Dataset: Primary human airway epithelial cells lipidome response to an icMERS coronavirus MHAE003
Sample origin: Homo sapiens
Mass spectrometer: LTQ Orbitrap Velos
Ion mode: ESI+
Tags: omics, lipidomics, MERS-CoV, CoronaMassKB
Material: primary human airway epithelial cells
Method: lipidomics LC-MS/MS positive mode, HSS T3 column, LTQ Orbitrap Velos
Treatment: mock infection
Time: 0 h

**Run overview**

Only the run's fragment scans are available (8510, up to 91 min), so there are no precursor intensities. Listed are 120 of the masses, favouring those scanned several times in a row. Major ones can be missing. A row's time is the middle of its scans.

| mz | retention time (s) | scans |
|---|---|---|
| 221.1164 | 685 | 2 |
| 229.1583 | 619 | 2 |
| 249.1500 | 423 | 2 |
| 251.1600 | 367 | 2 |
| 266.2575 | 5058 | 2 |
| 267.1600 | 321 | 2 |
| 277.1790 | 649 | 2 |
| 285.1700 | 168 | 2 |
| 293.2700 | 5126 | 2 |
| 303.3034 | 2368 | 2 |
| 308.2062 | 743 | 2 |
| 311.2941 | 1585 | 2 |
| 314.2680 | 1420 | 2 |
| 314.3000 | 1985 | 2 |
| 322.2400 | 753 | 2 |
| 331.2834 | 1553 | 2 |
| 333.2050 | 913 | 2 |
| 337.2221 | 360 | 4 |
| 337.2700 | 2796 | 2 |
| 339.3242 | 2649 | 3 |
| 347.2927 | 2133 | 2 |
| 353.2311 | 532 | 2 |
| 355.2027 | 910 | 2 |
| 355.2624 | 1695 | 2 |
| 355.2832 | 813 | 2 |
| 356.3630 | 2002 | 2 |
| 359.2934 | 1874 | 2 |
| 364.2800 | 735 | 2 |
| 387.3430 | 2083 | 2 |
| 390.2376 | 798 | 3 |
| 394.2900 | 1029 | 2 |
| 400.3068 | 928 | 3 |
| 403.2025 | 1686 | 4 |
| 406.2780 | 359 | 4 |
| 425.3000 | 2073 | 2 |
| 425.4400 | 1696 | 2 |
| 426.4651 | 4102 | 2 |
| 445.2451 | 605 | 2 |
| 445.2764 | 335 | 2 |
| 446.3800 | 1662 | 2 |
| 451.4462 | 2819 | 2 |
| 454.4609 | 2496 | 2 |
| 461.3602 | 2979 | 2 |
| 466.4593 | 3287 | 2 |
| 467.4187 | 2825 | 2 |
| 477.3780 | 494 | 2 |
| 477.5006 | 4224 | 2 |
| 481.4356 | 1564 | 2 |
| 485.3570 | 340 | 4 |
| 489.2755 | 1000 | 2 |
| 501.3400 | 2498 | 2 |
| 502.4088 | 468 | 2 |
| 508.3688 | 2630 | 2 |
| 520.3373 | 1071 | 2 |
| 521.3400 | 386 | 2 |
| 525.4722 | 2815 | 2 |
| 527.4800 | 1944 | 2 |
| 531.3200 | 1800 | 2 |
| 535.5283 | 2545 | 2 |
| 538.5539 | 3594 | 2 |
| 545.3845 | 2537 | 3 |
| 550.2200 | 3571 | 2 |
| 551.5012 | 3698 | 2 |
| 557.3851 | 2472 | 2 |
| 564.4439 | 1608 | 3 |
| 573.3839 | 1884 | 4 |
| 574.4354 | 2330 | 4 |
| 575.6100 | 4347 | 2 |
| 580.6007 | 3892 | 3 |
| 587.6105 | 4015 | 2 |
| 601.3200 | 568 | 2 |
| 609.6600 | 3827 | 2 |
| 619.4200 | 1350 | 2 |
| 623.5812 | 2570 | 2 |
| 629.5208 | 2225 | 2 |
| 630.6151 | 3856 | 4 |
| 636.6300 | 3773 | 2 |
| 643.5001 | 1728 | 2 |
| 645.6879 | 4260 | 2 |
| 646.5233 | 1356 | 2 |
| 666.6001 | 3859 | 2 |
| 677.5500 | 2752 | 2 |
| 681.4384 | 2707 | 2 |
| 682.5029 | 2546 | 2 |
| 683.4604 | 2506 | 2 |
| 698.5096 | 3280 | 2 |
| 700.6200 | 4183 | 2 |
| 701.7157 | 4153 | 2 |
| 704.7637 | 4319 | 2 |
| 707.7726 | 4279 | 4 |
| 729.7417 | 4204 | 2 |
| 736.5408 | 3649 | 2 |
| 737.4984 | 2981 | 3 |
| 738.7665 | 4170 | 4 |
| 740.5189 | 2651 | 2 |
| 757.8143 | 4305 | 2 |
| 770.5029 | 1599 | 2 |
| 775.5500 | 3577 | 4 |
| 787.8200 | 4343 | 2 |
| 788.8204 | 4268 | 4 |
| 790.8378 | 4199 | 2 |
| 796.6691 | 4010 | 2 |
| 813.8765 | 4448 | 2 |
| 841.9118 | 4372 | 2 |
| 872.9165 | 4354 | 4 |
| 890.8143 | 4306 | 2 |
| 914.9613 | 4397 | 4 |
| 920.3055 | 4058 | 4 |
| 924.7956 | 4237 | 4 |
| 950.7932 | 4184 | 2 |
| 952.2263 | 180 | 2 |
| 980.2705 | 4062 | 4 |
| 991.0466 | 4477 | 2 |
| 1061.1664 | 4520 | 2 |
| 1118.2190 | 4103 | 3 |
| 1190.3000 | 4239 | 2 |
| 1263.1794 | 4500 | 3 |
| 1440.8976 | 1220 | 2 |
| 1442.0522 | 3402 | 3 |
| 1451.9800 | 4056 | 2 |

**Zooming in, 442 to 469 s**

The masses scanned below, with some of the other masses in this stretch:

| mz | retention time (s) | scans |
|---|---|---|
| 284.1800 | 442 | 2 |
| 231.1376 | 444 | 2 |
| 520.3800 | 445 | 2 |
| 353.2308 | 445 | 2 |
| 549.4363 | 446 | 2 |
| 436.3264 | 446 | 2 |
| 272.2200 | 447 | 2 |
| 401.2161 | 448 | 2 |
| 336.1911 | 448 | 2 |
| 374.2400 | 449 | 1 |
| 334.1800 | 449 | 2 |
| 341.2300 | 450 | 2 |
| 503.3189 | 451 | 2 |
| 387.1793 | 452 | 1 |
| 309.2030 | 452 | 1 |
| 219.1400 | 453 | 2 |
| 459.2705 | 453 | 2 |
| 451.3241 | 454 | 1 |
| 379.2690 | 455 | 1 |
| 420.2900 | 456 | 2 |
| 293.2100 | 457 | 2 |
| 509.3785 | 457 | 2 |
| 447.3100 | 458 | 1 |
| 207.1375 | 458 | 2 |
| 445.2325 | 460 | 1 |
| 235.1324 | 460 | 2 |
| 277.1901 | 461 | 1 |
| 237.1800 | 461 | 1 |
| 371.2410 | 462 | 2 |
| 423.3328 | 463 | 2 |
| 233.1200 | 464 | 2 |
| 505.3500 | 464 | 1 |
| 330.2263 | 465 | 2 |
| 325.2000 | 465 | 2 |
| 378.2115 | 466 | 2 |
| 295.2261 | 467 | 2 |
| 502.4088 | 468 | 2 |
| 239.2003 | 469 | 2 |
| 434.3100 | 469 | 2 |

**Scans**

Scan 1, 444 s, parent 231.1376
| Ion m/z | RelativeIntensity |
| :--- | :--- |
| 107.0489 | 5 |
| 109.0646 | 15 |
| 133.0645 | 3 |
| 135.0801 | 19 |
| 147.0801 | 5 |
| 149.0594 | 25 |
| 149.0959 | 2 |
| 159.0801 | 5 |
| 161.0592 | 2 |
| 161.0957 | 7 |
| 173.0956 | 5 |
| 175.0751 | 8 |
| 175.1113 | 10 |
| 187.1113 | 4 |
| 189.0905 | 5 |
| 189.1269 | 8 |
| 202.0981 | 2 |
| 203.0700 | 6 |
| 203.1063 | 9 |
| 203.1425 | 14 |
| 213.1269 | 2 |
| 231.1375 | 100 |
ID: The ion is C15H19O2+.
Assigned peaks: m/z 107.0489 C7H7O+; m/z 109.0646 C7H9O+; m/z 133.0645 C9H9O+ (C6H10O lost); m/z 135.0801 C9H11O+ (C6H8O lost); m/z 147.0801 C10H11O+ (C5H8O lost); m/z 149.0594 C9H9O2+ (C6H10 lost); m/z 149.0959 C10H13O+ (C5H6O lost); m/z 159.0801 C11H11O+ (C4H8O lost); m/z 161.0592 C10H9O2+ (C5H10 lost); m/z 161.0957 C11H13O+ (C4H6O lost); m/z 173.0956 C12H13O+ (C3H6O lost); m/z 175.0751 C11H11O2+ (C4H8 lost); m/z 175.1113 C12H15O+ (C3H4O lost); m/z 187.1113 C13H15O+ (C2H4O lost); m/z 189.0905 C12H13O2+ (C3H6 lost); m/z 189.1269 C13H17O+ (C2H2O lost); m/z 203.1063 C13H15O2+ (C2H4 lost); m/z 203.1425 C14H19O+ (CO lost); m/z 213.1269 C15H17O+ (H2O lost); m/z 231.1375 precursor

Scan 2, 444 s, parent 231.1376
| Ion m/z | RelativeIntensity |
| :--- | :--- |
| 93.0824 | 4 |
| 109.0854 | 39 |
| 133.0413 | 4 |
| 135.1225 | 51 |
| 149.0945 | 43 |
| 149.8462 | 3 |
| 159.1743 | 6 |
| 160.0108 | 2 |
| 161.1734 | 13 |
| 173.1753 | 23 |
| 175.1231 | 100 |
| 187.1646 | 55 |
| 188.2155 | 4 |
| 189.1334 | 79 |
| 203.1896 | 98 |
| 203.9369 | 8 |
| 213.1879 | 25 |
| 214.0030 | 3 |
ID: The ion is C15H19O2+. This scan alone may not settle the call. Much of the strong signal is not assigned to this ion.

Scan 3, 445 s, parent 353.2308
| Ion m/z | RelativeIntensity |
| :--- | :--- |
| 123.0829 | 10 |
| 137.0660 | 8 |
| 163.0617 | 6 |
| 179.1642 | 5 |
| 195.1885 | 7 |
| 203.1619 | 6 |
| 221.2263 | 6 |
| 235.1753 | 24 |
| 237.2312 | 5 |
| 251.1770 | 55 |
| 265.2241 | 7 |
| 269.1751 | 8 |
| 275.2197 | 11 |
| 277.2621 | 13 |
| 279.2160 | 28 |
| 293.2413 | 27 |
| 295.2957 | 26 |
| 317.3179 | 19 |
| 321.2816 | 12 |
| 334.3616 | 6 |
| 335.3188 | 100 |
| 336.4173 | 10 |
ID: Tentative composition C20H33O5+. Much of the strong signal is not assigned to this ion.

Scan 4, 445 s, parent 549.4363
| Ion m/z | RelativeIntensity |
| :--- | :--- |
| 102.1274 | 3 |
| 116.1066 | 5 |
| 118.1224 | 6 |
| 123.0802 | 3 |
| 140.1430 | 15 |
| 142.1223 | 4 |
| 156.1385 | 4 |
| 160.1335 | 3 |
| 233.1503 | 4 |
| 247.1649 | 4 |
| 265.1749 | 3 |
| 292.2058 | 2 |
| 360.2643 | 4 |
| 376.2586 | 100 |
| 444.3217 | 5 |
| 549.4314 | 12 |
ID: Low-mass fragments fit 140.1430 C9H18N+, 118.1224 C6H16NO+.

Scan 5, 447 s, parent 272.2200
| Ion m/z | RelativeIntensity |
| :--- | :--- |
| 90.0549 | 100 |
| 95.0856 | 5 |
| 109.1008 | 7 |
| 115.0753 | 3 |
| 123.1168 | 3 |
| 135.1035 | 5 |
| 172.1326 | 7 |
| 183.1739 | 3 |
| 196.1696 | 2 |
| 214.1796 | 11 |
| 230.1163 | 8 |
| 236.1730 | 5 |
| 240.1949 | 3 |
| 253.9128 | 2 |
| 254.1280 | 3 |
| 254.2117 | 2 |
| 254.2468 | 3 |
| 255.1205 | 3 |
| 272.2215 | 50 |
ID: Ion C15H30NO3+, likely [M+H]+ of C15H29NO3; structure open. Likely class: Carboxylic acids and derivatives.
Ranked candidates for C15H29NO3 [M+H]+: N-Dodecanoyl-N-methylglycine, CCCCCCCCCCCC(=O)N(C)CC(=O)O, p=28%; 2-(dodecanoylamino)propanoic acid, CCCCCCCCCCCC(=O)NC(C)C(=O)O, p=8%; other, p=64%
Assigned peaks: m/z 90.0549 C3H8NO2+; m/z 95.0856 C7H11+; m/z 109.1008 C8H13+; m/z 172.1326 C9H18NO2+; m/z 214.1796 C12H24NO2+ (C3H6O lost); m/z 272.2215 precursor

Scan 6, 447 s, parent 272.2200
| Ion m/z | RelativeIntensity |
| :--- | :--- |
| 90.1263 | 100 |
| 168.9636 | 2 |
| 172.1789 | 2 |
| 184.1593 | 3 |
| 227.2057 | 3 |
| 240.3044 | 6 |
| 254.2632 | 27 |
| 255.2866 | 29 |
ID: The ion is C15H30NO3+. This scan alone may not settle the call. Much of the strong signal is not assigned to this ion.

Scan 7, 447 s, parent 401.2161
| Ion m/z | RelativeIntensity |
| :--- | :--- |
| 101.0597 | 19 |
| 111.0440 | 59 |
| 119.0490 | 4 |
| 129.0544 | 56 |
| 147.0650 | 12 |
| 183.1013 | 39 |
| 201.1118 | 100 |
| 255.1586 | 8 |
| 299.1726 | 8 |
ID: The ion is C20H33O8+. Likely class: Carboxylic acids and derivatives.
Assigned peaks: m/z 101.0597 C5H9O2+; m/z 111.0440 C6H7O2+; m/z 119.0490 C8H7O+; m/z 129.0544 C6H9O3+; m/z 147.0650 C6H11O4+; m/z 183.1013 C10H15O3+; m/z 201.1118 C10H17O4+; m/z 255.1586 C14H23O4+

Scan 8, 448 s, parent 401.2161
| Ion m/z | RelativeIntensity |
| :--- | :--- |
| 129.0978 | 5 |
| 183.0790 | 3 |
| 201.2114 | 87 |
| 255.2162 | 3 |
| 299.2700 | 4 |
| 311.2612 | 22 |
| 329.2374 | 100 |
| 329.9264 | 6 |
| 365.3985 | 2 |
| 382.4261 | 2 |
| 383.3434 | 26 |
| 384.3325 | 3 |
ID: The ion is C20H33O8+. This scan alone may not settle the call. Much of the strong signal is not assigned to this ion.

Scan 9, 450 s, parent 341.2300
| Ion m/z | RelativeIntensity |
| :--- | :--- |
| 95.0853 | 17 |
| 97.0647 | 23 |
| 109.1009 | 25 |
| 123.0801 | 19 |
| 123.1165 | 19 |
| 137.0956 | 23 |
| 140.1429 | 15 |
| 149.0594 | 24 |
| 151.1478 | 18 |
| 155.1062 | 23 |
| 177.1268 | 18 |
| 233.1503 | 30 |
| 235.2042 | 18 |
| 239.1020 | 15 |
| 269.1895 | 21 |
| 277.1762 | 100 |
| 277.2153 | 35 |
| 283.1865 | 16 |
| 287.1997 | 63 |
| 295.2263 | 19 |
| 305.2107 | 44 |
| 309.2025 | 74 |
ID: Mass differences fit 2 H2O to 305.2107, CH2O2 to 295.2263, 3 H2O to 287.1997, CH2O2 + H2O to 277.2153. Low-mass fragments fit 151.1478 C11H19+, 140.1429 C9H18N+, 123.1165 C9H15+, 109.1009 C8H13+, 95.0853 C7H11+.

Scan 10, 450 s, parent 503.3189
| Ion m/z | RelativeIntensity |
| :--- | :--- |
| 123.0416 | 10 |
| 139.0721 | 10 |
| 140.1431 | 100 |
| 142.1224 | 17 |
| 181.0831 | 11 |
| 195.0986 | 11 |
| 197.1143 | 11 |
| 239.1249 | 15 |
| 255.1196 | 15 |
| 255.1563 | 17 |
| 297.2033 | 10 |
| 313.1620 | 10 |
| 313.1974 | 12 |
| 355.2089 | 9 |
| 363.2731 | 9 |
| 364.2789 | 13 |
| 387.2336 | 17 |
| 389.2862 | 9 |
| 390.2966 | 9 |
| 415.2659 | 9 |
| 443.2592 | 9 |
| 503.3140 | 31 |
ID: Low-mass fragments fit 140.1431 C9H18N+.

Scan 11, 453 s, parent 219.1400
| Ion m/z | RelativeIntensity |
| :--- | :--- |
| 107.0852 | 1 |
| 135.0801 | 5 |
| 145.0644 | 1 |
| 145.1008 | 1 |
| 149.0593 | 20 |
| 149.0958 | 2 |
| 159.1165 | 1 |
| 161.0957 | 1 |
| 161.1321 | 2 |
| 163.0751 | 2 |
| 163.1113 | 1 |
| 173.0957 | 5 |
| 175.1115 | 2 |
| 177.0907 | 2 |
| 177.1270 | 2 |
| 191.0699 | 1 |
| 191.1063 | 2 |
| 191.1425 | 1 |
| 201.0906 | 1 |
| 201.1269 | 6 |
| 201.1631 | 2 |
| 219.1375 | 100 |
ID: Ion C14H19O2+, likely [M+H]+ of C14H18O2; structure open.
Assigned peaks: m/z 107.0852 C8H11+; m/z 135.0801 C9H11O+ (C5H8O lost); m/z 145.0644 C10H9O+ (C4H10O lost); m/z 145.1008 C11H13+ (C3H6O2 lost); m/z 149.0593 C9H9O2+ (C5H10 lost); m/z 149.0958 C10H13O+ (C4H6O lost); m/z 159.1165 C12H15+ (C2H4O2 lost); m/z 161.0957 C11H13O+ (C3H6O lost); m/z 161.1321 C12H17+ (C2H2O2 lost); m/z 163.0751 C10H11O2+ (C4H8 lost); m/z 163.1113 C11H15O+ (C3H4O lost); m/z 173.0957 C12H13O+ (C2H6O lost); m/z 175.1115 C12H15O+ (C2H4O lost); m/z 177.0907 C11H13O2+ (C3H6 lost); m/z 177.1270 C12H17O+ (C2H2O lost); m/z 191.1063 C12H15O2+ (C2H4 lost); m/z 191.1425 C13H19O+ (CO lost); m/z 201.1269 C14H17O+ (H2O lost); m/z 219.1375 precursor

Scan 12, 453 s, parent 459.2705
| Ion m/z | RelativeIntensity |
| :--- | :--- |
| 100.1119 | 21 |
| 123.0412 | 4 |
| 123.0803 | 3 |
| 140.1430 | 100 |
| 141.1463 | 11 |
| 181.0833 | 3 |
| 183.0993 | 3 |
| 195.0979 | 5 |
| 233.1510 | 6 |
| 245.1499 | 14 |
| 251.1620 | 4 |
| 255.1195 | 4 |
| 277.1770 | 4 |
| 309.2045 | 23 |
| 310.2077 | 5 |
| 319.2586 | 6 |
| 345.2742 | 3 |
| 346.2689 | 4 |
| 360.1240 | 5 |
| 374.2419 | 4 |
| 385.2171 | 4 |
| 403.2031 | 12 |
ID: Low-mass fragments fit 140.1430 C9H18N+, 100.1119 C6H14N+.

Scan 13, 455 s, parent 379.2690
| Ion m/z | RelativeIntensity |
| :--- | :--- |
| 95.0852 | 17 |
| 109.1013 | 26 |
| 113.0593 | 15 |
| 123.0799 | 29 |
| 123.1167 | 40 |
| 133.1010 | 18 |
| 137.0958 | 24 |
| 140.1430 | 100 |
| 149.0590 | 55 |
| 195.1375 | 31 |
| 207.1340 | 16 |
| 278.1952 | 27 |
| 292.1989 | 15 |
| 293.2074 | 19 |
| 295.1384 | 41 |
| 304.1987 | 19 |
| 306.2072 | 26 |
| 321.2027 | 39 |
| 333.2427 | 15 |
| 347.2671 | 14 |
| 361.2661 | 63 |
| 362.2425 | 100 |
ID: Tentative composition C20H35N4O3+.
Assigned peaks: m/z 95.0852 C7H11+; m/z 109.1013 C8H13+; m/z 113.0593 C6H9O2+; m/z 123.0799 C8H11O+; m/z 123.1167 C9H15+; m/z 133.1010 C10H13+; m/z 137.0958 C9H13O+; m/z 140.1430 C9H18N+; m/z 149.0590 C9H9O2+; m/z 195.1375 C12H19O2+; m/z 293.2074 C16H27N3O2+•; m/z 306.2072 C18H28NO3+ (C2H7N3 lost); m/z 321.2027 C17H27N3O3+•; m/z 333.2427 C19H31N3O2+•; m/z 362.2425 C20H32N3O3+ (NH3 lost)

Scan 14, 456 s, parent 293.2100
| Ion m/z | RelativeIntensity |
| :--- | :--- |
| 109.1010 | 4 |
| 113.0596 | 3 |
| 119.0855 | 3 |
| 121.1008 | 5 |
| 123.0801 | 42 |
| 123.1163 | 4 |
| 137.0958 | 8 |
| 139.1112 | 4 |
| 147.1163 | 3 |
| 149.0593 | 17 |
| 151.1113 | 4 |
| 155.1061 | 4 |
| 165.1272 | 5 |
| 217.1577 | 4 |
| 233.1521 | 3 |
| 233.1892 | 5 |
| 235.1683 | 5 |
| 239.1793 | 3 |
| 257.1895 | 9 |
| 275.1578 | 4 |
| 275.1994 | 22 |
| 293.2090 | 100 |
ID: The ion is C18H29O3+.
Assigned peaks: m/z 109.1010 C8H13+; m/z 113.0596 C6H9O2+; m/z 119.0855 C9H11+; m/z 121.1008 C9H13+; m/z 123.0801 C8H11O+; m/z 123.1163 C9H15+; m/z 137.0958 C9H13O+; m/z 139.1112 C9H15O+; m/z 147.1163 C11H15+; m/z 149.0593 C9H9O2+; m/z 151.1113 C10H15O+; m/z 155.1061 C9H15O2+; m/z 165.1272 C11H17O+; m/z 217.1577 C15H21O+ (C3H8O2 lost); m/z 233.1521 C15H21O2+ (C3H8O lost); m/z 233.1892 C16H25O+ (C2H4O2 lost); m/z 235.1683 C15H23O2+ (C3H6O lost); m/z 239.1793 C18H23+ (3 H2O lost); m/z 257.1895 C18H25O+ (2 H2O lost); m/z 275.1994 C18H27O2+ (H2O lost); m/z 293.2090 precursor

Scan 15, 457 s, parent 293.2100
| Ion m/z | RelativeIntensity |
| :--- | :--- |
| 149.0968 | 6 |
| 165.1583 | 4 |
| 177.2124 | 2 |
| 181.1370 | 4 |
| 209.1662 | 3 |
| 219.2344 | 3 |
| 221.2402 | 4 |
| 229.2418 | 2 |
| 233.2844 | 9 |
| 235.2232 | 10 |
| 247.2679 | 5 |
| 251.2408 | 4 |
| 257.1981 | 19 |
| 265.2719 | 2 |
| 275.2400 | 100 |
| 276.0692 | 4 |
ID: The ion is C18H29O3+. This scan alone may not settle the call. Much of the strong signal is not assigned to this ion.

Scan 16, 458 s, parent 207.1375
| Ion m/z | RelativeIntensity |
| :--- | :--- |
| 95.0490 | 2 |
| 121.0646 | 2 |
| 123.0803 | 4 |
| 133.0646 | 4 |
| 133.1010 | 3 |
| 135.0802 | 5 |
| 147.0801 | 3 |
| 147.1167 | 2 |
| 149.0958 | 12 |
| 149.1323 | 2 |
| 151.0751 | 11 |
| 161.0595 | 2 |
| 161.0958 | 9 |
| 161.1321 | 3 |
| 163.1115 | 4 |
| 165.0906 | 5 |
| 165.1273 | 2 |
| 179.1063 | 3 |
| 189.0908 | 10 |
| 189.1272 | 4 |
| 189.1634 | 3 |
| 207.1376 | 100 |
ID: Ion C13H19O2+, likely [M+H]+ of C13H18O2; structure open.
Assigned peaks: m/z 95.0490 C6H7O+; m/z 121.0646 C8H9O+ (C5H10O lost); m/z 123.0803 C8H11O+ (C5H8O lost); m/z 133.0646 C9H9O+ (C4H10O lost); m/z 133.1010 C10H13+ (C3H6O2 lost); m/z 135.0802 C9H11O+ (C4H8O lost); m/z 147.0801 C10H11O+ (C3H8O lost); m/z 147.1167 C11H15+ (C2H4O2 lost); m/z 149.0958 C10H13O+ (C3H6O lost); m/z 149.1323 C11H17+ (C2H2O2 lost); m/z 151.0751 C9H11O2+ (C4H8 lost); m/z 161.0958 C11H13O+ (C2H6O lost); m/z 161.1321 C12H17+ (CH2O2 lost); m/z 163.1115 C11H15O+ (C2H4O lost); m/z 165.0906 C10H13O2+ (C3H6 lost); m/z 165.1273 C11H17O+ (C2H2O lost); m/z 179.1063 C11H15O2+ (C2H4 lost); m/z 189.1272 C13H17O+ (H2O lost); m/z 207.1376 precursor

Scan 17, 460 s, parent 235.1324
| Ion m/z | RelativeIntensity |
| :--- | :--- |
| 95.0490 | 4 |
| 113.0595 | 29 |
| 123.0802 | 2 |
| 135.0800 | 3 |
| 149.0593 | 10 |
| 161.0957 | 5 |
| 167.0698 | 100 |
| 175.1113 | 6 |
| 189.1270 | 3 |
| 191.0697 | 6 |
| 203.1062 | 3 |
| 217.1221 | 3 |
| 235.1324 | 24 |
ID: The ion is C14H19O3+.
Assigned peaks: m/z 95.0490 C6H7O+; m/z 113.0595 C6H9O2+; m/z 149.0593 C9H9O2+ (C5H10O lost); m/z 161.0957 C11H13O+ (C3H6O2 lost); m/z 167.0698 C9H11O3+ (C5H8 lost); m/z 175.1113 C12H15O+ (C2H4O2 lost); m/z 191.0697 C11H11O3+ (C3H8 lost); m/z 235.1324 precursor

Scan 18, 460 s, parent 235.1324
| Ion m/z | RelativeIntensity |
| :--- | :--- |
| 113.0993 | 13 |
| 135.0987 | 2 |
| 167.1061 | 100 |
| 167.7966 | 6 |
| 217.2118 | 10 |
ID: Tentative composition C14H19O3+.
Assigned peaks: m/z 167.1061 C10H15O2+ (C4H4O lost)

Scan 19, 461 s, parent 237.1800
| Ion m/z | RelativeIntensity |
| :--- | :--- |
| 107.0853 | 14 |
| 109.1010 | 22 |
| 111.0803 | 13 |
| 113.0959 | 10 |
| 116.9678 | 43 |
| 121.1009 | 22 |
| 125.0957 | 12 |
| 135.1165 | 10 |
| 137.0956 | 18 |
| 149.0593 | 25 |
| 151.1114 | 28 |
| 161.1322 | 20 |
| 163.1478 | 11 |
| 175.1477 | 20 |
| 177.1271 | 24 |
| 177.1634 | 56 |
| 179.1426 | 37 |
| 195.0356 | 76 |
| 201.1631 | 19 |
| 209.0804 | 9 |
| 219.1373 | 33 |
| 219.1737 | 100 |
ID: No annotation.

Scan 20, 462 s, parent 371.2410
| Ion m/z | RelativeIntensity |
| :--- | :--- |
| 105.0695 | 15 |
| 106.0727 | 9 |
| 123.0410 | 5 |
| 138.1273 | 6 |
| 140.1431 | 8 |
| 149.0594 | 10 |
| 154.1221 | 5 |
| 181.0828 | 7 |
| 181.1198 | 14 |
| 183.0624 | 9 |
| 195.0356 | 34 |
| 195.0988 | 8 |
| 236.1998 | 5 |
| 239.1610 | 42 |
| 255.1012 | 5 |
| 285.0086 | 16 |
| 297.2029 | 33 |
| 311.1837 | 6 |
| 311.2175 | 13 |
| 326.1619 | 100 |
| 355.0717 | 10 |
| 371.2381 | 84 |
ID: Low-mass fragments fit 140.1431 C9H18N+, 138.1273 C9H16N+, 105.0695 C8H9+.

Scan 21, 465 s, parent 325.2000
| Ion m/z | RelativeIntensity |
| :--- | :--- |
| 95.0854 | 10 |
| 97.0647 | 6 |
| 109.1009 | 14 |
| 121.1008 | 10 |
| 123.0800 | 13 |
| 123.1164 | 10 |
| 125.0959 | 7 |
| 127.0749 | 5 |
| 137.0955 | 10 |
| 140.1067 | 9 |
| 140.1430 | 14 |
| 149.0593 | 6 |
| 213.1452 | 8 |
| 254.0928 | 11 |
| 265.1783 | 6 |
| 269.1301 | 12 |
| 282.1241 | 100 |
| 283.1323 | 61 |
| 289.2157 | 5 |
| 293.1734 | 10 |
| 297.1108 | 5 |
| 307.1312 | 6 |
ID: Mass differences fit CH4O to 293.1734. Low-mass fragments fit 140.1430 C9H18N+, 123.1164 C9H15+, 121.1008 C9H13+, 109.1009 C8H13+, 95.0854 C7H11+.

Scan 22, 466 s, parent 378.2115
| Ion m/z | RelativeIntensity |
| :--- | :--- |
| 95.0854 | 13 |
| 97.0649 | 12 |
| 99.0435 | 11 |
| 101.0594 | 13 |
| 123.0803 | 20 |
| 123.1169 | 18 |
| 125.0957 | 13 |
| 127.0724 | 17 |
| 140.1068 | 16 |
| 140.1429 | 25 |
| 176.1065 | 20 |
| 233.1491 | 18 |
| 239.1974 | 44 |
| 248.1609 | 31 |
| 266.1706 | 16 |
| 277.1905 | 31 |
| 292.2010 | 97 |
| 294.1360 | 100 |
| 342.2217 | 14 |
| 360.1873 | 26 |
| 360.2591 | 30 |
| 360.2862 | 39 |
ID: Tentative composition C17H32NO8+. This spectrum alone may not be enough to confirm it.

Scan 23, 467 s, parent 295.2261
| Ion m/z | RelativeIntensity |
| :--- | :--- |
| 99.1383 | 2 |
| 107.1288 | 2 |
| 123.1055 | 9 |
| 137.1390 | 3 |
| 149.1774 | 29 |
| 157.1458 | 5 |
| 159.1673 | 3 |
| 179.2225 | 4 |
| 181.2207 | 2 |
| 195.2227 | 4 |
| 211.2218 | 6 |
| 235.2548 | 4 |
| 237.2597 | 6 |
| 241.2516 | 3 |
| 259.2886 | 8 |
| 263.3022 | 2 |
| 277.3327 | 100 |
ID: The ion is C18H31O3+. This scan alone may not settle the call. Much of the strong signal is not assigned to this ion.

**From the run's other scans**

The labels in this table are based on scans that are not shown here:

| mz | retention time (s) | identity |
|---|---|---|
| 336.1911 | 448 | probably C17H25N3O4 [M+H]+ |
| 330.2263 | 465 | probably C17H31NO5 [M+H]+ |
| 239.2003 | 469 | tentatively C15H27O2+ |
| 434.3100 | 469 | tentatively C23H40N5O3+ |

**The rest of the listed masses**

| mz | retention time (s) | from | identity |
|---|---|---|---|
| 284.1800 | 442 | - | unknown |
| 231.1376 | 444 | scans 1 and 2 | C15H19O2+ |
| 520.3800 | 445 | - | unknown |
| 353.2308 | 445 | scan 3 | tentatively C20H33O5+ (the spectrum may be mixed) |
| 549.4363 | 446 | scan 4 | unknown |
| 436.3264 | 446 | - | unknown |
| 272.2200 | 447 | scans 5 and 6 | probably C15H29NO3 [M+H]+ |
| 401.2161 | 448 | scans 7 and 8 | C20H33O8+ |
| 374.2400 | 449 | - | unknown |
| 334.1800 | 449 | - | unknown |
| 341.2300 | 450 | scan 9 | unknown |
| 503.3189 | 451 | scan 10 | unknown |
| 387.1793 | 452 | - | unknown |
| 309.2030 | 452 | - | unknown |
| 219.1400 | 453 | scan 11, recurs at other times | probably C14H18O2 [M+H]+ (perhaps background, or a peak's tail) |
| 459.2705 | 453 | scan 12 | unknown |
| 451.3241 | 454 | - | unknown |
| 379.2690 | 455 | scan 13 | tentatively C20H35N4O3+ |
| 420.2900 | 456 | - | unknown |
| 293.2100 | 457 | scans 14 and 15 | C18H29O3+ |
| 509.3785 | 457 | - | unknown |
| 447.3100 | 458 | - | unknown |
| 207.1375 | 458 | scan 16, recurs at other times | probably C13H18O2 [M+H]+ (perhaps background, or a peak's tail) |
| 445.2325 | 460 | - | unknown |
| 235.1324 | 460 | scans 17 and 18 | C14H19O3+ |
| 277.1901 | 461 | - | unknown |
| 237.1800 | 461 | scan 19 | unknown |
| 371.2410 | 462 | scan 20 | unknown |
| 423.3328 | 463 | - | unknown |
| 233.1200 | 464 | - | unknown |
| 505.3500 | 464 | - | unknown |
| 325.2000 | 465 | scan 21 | unknown |
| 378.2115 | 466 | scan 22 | tentatively C17H32NO8+ |
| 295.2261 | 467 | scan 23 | probably C18H31O3+ (the spectrum may be mixed) |
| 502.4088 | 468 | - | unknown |